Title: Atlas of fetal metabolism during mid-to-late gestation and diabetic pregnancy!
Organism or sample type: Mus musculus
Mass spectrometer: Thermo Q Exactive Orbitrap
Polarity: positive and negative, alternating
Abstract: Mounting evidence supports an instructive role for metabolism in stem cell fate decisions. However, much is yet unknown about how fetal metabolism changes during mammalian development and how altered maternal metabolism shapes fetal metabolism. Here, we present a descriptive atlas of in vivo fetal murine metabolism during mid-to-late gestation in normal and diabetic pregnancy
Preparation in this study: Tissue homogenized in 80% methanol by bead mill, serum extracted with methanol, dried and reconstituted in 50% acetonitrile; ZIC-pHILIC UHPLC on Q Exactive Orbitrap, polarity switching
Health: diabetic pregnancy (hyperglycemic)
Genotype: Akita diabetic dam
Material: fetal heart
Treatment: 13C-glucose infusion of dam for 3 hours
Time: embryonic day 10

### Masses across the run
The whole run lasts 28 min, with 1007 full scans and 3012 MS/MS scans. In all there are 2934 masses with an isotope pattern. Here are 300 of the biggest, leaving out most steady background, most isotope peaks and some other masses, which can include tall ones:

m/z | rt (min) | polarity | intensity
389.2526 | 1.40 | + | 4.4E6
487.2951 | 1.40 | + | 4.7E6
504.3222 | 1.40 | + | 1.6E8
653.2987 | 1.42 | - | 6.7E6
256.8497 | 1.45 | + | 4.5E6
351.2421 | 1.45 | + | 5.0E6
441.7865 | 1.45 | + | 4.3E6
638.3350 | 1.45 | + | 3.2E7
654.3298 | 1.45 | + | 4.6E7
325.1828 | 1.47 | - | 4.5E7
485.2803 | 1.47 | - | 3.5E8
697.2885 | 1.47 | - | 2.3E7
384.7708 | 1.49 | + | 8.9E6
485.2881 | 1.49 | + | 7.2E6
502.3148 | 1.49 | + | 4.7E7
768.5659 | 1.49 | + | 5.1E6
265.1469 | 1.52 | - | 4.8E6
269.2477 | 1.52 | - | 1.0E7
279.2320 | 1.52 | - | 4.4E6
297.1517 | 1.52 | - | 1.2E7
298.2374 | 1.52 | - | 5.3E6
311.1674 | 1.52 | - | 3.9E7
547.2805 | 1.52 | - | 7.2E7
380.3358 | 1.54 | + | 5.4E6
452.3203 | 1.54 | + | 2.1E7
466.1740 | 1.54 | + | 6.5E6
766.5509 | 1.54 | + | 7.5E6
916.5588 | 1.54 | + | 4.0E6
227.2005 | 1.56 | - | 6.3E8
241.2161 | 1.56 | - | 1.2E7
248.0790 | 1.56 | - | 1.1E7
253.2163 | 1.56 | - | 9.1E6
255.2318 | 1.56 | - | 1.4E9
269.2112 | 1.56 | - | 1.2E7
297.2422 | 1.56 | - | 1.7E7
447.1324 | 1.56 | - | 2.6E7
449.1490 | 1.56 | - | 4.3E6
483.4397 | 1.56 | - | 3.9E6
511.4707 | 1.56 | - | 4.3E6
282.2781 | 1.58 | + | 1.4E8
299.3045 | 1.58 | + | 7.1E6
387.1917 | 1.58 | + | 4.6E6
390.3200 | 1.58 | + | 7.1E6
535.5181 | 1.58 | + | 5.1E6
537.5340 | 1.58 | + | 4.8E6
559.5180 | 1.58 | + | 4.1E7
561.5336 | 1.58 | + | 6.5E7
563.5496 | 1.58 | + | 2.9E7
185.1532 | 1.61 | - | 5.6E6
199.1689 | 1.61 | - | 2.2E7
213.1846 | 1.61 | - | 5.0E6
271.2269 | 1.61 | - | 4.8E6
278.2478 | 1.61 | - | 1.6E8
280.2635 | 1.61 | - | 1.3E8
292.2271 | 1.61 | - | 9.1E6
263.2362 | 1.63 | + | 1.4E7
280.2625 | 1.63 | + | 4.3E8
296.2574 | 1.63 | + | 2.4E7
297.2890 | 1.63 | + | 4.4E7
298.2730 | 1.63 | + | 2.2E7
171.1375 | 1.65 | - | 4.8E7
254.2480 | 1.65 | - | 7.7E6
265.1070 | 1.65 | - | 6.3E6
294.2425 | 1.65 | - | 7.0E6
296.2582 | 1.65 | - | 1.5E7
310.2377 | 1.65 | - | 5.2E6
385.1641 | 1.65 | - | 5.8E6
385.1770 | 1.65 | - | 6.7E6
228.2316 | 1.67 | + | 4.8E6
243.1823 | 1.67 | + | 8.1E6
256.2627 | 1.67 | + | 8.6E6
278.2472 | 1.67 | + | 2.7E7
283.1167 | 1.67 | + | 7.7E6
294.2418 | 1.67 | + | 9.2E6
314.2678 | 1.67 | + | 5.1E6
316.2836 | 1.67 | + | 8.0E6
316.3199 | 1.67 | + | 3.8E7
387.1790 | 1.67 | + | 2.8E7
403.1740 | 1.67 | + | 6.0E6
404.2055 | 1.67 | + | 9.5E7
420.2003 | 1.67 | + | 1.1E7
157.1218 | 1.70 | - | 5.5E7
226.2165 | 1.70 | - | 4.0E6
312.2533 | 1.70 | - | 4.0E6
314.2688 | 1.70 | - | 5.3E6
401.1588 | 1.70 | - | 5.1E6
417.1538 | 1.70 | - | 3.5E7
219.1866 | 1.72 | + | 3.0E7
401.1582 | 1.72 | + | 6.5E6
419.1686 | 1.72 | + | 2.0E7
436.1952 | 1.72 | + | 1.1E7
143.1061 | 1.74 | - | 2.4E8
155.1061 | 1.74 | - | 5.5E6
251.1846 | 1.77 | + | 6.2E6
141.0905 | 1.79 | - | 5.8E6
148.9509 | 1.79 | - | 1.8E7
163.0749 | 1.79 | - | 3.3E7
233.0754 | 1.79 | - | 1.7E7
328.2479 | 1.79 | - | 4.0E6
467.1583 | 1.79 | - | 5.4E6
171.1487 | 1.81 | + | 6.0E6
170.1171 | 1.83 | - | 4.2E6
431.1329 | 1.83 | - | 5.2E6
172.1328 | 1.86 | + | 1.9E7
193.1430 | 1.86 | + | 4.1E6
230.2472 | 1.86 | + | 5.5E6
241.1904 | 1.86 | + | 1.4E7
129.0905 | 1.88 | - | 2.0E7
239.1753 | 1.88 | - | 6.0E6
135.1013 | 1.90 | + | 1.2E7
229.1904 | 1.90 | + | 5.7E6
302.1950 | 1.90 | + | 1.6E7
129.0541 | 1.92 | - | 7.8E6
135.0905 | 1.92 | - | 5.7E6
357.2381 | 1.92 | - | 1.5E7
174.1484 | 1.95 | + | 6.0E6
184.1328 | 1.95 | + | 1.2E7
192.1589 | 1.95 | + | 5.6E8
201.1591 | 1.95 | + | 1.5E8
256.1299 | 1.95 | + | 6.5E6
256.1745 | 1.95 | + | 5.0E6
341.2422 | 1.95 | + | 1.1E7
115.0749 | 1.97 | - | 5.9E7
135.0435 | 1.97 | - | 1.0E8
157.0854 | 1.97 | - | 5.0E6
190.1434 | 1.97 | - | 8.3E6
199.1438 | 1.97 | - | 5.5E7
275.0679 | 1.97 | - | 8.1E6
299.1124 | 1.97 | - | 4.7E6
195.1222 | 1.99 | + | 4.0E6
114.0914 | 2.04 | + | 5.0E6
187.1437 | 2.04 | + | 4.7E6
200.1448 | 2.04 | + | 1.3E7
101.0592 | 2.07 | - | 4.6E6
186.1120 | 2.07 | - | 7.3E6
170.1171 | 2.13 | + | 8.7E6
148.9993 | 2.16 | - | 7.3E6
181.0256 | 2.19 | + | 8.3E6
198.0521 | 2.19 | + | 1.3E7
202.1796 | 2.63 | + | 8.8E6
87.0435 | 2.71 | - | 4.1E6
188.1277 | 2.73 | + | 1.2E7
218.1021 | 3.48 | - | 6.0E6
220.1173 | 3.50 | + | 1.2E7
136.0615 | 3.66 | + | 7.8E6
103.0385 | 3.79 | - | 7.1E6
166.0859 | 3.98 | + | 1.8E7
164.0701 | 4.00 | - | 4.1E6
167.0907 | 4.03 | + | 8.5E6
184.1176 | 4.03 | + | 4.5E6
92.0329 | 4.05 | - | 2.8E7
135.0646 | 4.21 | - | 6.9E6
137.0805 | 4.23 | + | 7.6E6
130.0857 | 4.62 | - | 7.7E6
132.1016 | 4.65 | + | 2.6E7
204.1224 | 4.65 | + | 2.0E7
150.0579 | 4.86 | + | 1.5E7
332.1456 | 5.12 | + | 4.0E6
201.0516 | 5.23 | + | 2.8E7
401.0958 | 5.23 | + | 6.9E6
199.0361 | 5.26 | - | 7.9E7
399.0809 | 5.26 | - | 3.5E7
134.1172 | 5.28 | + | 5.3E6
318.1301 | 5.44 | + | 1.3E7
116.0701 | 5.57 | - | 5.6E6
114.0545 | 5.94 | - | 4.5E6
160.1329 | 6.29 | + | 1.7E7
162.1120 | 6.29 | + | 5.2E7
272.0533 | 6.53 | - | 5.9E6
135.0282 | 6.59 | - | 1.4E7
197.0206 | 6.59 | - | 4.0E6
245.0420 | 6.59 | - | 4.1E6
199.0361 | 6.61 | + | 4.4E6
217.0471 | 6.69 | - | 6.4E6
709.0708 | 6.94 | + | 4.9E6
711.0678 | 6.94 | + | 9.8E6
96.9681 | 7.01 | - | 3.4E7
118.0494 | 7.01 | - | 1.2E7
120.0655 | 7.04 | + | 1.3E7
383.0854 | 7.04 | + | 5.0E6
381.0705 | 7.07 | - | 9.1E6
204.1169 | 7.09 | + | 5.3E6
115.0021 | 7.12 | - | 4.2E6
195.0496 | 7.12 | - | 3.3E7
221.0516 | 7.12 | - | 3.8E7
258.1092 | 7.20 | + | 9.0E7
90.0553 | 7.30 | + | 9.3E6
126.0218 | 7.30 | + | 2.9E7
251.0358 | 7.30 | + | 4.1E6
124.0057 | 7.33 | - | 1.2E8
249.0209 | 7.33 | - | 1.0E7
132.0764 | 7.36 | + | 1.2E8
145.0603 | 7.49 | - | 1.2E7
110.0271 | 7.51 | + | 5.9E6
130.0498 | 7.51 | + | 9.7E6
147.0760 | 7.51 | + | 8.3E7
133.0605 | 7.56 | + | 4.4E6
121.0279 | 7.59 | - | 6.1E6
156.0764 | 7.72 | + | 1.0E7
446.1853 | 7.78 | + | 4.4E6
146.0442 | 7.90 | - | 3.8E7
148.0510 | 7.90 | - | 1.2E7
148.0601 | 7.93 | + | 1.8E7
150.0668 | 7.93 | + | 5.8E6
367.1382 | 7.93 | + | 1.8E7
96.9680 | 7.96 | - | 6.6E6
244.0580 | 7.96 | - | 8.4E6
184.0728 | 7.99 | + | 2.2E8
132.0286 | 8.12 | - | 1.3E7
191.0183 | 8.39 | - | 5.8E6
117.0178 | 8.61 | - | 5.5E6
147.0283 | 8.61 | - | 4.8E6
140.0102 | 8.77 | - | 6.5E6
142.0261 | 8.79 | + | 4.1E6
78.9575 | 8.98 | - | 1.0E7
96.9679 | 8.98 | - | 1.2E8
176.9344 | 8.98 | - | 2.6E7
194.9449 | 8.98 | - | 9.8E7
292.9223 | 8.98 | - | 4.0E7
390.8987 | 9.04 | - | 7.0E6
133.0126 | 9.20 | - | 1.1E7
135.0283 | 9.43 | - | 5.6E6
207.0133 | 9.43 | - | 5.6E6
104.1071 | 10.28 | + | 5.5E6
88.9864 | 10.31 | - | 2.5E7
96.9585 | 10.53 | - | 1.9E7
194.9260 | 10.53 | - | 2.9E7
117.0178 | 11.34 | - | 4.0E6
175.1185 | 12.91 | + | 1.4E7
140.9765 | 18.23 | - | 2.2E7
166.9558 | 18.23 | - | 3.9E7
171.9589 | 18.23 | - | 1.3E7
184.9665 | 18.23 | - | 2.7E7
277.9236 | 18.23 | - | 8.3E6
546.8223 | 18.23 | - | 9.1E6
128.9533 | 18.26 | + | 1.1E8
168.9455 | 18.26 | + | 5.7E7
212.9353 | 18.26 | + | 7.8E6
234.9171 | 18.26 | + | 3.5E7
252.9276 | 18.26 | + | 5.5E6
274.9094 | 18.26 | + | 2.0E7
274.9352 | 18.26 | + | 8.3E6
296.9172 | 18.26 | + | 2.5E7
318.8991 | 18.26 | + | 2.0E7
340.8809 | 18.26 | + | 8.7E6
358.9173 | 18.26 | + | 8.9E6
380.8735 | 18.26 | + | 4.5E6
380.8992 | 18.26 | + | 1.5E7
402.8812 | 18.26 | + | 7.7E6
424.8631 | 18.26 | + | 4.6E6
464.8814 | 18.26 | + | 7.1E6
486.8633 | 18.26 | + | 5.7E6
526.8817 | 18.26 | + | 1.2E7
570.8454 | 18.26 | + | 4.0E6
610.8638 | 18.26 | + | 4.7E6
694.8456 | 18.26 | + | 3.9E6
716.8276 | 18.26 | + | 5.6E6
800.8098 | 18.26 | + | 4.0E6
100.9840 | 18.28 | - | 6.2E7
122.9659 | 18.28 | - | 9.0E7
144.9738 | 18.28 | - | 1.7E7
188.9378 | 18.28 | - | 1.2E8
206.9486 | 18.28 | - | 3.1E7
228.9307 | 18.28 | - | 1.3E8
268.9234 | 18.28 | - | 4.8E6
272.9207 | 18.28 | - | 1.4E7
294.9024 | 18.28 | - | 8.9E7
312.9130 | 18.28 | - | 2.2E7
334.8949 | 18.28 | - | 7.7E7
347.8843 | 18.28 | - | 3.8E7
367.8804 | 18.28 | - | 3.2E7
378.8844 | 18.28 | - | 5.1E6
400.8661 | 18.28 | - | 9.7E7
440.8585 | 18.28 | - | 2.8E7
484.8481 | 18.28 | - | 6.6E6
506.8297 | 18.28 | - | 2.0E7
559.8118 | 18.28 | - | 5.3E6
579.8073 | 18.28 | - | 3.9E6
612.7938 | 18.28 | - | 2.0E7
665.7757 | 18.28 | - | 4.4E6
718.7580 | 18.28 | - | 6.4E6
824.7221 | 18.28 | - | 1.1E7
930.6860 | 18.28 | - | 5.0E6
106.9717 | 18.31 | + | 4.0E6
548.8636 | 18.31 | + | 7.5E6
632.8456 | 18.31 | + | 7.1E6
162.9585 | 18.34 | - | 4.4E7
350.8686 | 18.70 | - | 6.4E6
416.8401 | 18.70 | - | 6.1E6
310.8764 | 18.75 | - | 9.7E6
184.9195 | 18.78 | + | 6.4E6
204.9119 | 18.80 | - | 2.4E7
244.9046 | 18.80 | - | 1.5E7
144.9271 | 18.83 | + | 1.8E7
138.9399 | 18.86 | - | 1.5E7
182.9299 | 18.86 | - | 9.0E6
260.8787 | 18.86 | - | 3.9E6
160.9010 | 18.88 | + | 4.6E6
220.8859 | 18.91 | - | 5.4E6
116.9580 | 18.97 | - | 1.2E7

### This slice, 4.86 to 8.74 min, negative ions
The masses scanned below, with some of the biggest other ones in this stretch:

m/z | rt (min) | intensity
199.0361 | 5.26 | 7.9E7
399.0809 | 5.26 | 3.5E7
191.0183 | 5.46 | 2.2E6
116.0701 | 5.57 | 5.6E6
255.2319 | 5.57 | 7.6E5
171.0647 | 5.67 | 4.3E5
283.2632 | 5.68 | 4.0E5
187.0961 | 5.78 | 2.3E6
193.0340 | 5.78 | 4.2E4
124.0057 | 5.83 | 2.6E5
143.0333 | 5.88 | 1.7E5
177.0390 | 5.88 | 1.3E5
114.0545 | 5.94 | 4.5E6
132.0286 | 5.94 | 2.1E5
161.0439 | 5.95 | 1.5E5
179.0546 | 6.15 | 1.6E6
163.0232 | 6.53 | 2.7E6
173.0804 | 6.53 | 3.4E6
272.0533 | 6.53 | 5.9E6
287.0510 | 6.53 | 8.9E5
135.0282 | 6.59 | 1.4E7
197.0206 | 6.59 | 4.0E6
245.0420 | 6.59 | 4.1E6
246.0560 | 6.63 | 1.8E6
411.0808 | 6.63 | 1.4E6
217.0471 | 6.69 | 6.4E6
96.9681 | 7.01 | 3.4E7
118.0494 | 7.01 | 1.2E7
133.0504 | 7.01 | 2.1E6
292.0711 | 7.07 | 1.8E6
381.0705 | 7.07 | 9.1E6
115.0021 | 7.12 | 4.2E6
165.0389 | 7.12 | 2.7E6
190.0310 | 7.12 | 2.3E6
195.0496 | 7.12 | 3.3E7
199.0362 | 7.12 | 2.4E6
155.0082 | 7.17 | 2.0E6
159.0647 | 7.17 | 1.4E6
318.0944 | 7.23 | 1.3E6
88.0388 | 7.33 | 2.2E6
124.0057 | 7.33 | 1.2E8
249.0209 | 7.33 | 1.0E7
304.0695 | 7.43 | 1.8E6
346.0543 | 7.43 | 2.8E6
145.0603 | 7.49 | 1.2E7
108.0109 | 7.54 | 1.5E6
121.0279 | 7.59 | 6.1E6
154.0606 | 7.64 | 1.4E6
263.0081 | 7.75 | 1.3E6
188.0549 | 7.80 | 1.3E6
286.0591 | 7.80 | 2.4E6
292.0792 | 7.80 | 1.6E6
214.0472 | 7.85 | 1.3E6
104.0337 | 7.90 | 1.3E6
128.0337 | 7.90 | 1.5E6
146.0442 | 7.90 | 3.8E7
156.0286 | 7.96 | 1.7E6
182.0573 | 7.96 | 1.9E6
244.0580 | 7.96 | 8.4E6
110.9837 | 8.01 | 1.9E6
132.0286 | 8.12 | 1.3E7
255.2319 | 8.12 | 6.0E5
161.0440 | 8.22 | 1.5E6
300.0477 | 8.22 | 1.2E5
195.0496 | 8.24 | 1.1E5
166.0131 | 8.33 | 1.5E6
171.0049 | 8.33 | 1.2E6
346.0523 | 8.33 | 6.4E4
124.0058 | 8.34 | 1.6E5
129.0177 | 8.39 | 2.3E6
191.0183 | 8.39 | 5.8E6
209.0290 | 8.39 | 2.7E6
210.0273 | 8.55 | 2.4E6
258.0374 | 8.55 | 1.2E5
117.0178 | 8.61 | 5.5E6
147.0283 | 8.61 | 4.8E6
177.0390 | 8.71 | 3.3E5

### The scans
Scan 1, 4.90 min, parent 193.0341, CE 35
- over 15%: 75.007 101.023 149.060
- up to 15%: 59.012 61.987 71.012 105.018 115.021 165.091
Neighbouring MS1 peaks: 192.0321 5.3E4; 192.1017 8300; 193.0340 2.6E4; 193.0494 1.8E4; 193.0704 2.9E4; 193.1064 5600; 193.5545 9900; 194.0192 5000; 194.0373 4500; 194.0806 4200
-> Tentative composition C6H9O7-. Some main peaks are unassigned, so the spectrum may be mixed. The spectrum may be mixed.

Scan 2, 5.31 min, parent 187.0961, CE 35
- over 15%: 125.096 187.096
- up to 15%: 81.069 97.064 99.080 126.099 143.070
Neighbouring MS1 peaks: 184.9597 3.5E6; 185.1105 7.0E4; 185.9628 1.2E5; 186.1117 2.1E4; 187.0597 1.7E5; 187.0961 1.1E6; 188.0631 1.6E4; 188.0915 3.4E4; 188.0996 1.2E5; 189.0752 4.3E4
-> Composition C9H15O4-; not identified further. This scan alone may not settle the call. Some main peaks are unassigned, so the spectrum may be mixed.

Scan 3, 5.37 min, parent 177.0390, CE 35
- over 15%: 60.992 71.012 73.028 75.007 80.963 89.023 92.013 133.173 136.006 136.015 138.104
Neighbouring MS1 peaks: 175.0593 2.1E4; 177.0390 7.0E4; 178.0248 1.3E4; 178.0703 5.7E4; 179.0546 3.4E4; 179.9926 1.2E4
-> Tentative composition C6H9O6-. Another ion of the same compound would help confirm this. Some main peaks are unassigned, so the spectrum may be mixed.

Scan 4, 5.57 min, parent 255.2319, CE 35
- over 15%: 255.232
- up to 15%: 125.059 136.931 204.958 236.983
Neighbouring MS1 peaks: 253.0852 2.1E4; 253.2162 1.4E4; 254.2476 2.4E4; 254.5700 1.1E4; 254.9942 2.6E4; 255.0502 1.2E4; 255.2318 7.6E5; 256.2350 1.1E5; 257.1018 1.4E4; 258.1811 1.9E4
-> Tentative composition C16H31O2-.

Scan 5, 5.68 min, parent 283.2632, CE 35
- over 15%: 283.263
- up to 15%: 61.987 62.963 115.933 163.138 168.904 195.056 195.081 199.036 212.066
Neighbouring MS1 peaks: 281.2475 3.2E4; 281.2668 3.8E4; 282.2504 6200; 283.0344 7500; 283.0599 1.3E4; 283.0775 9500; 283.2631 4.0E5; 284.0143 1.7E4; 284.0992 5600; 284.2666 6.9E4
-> Tentative composition C18H35O2-.

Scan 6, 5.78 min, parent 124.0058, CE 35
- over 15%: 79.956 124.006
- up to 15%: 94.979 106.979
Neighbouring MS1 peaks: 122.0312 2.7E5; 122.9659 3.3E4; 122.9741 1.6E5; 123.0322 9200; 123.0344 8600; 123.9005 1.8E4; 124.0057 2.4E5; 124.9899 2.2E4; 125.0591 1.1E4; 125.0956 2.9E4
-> Reads as inorganic or metal-containing ion.

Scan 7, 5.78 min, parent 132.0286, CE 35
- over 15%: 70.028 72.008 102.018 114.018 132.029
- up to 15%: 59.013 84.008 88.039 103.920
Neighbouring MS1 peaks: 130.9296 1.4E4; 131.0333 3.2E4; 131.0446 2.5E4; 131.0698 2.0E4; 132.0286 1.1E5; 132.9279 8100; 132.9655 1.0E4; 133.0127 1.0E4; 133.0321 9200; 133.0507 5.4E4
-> Mass differences fit H2O to 114.018, CH2O to 102.018, C2H4O2 to 72.008.

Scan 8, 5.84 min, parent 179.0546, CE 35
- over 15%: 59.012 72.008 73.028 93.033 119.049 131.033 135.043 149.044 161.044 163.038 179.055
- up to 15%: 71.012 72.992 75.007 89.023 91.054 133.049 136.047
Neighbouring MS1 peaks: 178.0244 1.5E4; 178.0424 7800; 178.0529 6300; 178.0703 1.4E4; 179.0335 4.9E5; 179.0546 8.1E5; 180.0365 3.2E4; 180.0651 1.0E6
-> Mass differences fit H2O to 161.044, CH2O to 149.044.

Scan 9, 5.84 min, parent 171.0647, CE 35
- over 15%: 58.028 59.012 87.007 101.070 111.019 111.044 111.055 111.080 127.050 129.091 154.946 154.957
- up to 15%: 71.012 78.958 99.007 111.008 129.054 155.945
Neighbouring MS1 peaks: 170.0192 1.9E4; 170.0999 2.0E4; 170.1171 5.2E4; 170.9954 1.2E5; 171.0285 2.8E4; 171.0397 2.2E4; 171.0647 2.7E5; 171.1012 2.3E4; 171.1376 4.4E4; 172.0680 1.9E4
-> No confident match or formula. The spectrum may be mixed.

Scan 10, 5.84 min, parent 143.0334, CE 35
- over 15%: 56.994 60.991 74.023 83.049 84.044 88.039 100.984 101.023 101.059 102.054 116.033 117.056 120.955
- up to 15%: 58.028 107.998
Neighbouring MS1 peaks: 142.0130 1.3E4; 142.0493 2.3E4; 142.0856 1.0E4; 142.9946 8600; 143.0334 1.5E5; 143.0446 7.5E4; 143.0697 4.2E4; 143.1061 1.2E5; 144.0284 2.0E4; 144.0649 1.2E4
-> Mass differences fit C2H2O to 101.023. The spectrum may be mixed.

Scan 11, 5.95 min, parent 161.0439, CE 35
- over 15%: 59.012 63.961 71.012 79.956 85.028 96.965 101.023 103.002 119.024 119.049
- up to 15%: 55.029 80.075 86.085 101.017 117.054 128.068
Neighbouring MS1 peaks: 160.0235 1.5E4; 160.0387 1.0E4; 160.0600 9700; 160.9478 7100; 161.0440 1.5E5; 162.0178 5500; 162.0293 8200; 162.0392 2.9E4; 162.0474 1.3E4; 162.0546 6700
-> Mass differences fit CO2 to 117.054, C2H4O2 to 101.023.

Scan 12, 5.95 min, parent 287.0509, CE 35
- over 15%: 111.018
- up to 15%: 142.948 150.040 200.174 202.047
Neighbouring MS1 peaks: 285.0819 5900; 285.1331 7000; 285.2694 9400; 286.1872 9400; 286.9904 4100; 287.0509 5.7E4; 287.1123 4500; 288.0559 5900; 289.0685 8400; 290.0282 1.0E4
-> Tentative composition C10H11N2O8-. This scan alone may not settle the call.

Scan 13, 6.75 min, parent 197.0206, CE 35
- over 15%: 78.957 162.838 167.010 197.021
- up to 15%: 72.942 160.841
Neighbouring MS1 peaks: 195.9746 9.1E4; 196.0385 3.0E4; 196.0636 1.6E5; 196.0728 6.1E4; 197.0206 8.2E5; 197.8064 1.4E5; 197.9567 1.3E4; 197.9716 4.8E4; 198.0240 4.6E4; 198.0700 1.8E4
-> Reads as inorganic or metal-containing ion.

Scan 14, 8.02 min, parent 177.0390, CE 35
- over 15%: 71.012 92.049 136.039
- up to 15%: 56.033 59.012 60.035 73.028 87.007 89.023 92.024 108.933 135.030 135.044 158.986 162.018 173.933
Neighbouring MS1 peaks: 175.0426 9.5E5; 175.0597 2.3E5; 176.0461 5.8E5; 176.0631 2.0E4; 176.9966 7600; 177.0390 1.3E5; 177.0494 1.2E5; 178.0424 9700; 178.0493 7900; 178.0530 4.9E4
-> Tentative composition C6H9O6-. This scan alone may not settle the call. The spectrum may be mixed.

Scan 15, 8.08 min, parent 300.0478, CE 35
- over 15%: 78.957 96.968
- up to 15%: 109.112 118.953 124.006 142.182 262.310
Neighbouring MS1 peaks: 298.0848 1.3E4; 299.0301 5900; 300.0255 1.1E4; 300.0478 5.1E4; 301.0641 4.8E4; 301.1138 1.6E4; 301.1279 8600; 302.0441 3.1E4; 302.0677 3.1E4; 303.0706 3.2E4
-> Composition C8H15NO9P-; not identified further. This scan alone may not settle the call. Some main peaks are unassigned, so the spectrum may be mixed.

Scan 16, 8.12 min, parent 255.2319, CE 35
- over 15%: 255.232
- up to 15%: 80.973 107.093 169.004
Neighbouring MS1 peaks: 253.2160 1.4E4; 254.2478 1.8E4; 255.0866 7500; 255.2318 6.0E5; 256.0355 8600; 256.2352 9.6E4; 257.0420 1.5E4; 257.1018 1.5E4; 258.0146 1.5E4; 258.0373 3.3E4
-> Tentative composition C16H31O2-.

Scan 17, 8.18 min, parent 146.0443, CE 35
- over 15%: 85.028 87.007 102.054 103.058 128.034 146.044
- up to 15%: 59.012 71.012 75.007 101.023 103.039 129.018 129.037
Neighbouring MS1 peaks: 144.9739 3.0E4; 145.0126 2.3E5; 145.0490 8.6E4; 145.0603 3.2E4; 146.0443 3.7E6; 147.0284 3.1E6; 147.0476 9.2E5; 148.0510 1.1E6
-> Mass differences fit H2O to 128.034, CO2 to 102.054.

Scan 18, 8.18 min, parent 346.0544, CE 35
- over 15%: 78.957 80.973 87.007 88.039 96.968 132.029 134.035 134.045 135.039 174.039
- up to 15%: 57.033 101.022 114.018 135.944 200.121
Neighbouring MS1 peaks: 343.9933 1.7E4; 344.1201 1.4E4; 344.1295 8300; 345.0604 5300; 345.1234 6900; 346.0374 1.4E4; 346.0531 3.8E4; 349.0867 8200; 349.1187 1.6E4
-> Composition C10H13N5O7P-; not identified further. Class: Purine nucleotides. This scan alone may not settle the call.

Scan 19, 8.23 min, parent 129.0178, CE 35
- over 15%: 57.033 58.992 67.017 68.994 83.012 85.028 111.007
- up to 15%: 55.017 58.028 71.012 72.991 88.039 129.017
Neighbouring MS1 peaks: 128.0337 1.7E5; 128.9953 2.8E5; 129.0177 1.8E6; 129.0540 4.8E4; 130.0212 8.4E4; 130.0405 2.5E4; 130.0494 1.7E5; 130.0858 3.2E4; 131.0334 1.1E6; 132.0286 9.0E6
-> Mass differences fit H2O to 111.007, CO2 to 85.028, CH2O2 to 83.012.

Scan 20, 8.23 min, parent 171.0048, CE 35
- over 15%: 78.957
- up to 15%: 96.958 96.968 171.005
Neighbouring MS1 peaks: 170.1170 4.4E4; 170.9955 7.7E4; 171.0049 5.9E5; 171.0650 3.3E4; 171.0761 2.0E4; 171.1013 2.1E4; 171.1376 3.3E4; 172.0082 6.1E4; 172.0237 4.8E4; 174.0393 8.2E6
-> C3H8O6P-; most likely C3H9O6P as [M-H]-. No structure assigned. Some main peaks are unassigned, so the spectrum may be mixed.

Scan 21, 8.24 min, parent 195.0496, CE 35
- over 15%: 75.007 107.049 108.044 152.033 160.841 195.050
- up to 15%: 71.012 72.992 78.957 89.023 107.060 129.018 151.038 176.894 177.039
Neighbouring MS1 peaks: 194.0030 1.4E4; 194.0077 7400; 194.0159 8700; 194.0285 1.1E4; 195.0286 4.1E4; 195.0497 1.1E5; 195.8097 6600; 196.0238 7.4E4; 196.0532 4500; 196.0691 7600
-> Composition C6H11O7-; not identified further. This scan alone may not settle the call. Some main peaks are unassigned, so the spectrum may be mixed.

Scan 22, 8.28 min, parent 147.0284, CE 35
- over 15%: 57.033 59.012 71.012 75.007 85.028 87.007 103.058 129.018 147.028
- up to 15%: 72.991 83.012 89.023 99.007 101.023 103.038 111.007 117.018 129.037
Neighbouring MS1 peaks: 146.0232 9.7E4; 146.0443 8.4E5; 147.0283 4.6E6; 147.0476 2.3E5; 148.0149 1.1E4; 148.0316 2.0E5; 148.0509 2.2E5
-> Mass differences fit H2O to 129.018, CO2 to 103.038, CH2O2 to 101.023, C2H4O2 to 87.007.

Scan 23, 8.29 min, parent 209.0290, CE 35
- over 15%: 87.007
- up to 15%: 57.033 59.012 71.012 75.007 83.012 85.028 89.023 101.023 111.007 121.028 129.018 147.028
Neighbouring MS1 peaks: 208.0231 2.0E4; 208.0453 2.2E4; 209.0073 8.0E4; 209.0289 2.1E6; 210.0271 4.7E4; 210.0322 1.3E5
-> Tentative composition C6H9O8-. Another ion of the same compound would help confirm this. Some main peaks are unassigned, so the spectrum may be mixed.

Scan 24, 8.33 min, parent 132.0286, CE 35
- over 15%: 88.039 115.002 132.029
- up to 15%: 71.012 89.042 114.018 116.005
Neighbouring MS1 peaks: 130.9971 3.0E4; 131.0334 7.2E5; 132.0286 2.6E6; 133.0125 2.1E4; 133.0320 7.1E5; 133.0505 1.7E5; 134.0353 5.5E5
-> Mass differences fit NH3 to 115.002, CO2 to 88.039.

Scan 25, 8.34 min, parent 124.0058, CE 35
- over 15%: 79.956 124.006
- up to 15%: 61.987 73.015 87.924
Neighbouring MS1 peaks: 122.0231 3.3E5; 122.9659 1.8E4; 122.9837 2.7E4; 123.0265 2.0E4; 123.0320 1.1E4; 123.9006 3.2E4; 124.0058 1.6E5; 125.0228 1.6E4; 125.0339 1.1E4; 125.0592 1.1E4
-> Reads as inorganic or metal-containing ion.

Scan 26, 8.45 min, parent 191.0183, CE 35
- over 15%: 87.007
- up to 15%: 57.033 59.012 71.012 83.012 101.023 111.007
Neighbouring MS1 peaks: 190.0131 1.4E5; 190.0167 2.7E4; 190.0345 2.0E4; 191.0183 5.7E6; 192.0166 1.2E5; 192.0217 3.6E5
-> C6H7O7-; most likely C6H8O7 as [M-H]-. No structure assigned. Some main peaks are unassigned, so the spectrum may be mixed.

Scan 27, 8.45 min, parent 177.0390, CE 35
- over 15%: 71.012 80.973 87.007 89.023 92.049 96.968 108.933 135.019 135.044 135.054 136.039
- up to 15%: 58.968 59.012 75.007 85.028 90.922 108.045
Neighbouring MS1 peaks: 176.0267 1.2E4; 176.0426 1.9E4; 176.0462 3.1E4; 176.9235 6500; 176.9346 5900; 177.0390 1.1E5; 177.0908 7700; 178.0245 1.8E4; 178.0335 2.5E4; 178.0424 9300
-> Tentative composition C6H9O6-. Another ion of the same compound would help confirm this.

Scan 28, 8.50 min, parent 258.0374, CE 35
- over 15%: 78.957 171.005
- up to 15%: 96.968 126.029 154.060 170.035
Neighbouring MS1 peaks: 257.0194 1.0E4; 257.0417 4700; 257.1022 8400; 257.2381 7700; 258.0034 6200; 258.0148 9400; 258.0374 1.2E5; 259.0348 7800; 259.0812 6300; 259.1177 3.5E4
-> Tentative composition C6H13NO8P-. This scan alone may not settle the call.

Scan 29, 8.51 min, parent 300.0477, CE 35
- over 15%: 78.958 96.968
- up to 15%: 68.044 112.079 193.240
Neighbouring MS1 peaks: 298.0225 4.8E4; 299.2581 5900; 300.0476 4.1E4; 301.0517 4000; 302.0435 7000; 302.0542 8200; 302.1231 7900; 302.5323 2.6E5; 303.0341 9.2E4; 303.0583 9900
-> C8H15NO9P-; most likely C8H16NO9P as [M-H]-. No structure assigned. Some main peaks are unassigned, so the spectrum may be mixed.

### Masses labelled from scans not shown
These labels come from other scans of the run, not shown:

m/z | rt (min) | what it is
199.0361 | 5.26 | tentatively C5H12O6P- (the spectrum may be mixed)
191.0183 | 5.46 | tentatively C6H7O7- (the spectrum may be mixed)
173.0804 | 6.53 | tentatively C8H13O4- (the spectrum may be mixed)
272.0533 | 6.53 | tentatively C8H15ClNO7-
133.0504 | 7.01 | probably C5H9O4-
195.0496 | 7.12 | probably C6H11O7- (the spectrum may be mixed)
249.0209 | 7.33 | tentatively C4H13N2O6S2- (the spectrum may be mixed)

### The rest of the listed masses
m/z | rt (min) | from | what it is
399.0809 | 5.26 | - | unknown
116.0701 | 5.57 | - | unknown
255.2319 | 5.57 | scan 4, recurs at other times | tentatively C16H31O2- (perhaps background, or a peak's tail)
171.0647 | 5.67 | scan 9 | unknown
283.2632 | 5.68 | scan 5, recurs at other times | tentatively C18H35O2- (perhaps background, or a peak's tail)
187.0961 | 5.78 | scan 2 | probably C9H15O4- (the spectrum may be mixed)
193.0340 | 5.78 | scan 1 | tentatively C6H9O7- (the spectrum may be mixed)
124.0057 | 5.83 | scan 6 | probably an inorganic or metal-containing ion
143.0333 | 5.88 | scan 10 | unknown
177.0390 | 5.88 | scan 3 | tentatively C6H9O6- (the spectrum may be mixed)
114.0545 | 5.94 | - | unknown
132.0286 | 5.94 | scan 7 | unknown
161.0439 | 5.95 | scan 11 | unknown
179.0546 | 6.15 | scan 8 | unknown
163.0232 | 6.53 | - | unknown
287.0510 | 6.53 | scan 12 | tentatively C10H11N2O8-
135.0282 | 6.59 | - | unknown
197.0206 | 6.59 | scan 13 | probably an inorganic or metal-containing ion
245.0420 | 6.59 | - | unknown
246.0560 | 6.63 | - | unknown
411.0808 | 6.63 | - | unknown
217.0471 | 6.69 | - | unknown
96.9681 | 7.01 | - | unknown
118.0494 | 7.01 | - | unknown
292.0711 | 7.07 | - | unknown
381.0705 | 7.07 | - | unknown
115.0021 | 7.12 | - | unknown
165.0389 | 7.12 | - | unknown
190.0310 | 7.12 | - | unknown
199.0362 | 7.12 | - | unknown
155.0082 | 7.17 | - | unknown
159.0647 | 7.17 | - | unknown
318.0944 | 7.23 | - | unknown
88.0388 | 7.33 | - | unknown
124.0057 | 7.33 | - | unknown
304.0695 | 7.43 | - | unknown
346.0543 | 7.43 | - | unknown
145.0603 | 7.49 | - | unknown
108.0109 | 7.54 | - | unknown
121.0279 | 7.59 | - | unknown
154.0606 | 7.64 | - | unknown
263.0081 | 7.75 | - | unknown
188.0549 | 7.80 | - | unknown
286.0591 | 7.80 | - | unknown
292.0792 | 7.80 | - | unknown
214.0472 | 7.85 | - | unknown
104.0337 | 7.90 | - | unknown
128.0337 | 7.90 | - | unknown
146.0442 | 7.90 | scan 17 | unknown
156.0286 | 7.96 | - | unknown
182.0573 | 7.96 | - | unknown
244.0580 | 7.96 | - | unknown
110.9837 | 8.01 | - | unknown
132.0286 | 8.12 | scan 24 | unknown
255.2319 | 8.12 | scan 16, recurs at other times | tentatively C16H31O2- (perhaps background, or a peak's tail)
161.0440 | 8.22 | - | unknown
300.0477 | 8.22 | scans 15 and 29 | probably C8H16NO9P [M-H]- (the spectrum may be mixed)
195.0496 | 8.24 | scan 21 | probably C6H11O7- (the spectrum may be mixed)
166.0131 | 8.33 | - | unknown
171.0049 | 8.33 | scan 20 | probably C3H9O6P [M-H]- (the spectrum may be mixed)
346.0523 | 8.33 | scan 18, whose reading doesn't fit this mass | unknown
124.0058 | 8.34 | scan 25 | probably an inorganic or metal-containing ion
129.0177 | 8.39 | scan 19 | unknown
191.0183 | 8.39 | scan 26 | probably C6H8O7 [M-H]- (the spectrum may be mixed)
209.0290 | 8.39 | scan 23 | tentatively C6H9O8- (the spectrum may be mixed)
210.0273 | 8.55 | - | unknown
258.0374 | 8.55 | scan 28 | tentatively C6H13NO8P-
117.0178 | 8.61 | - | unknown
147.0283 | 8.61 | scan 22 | unknown
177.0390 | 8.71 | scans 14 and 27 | tentatively C6H9O6- (the spectrum may be mixed)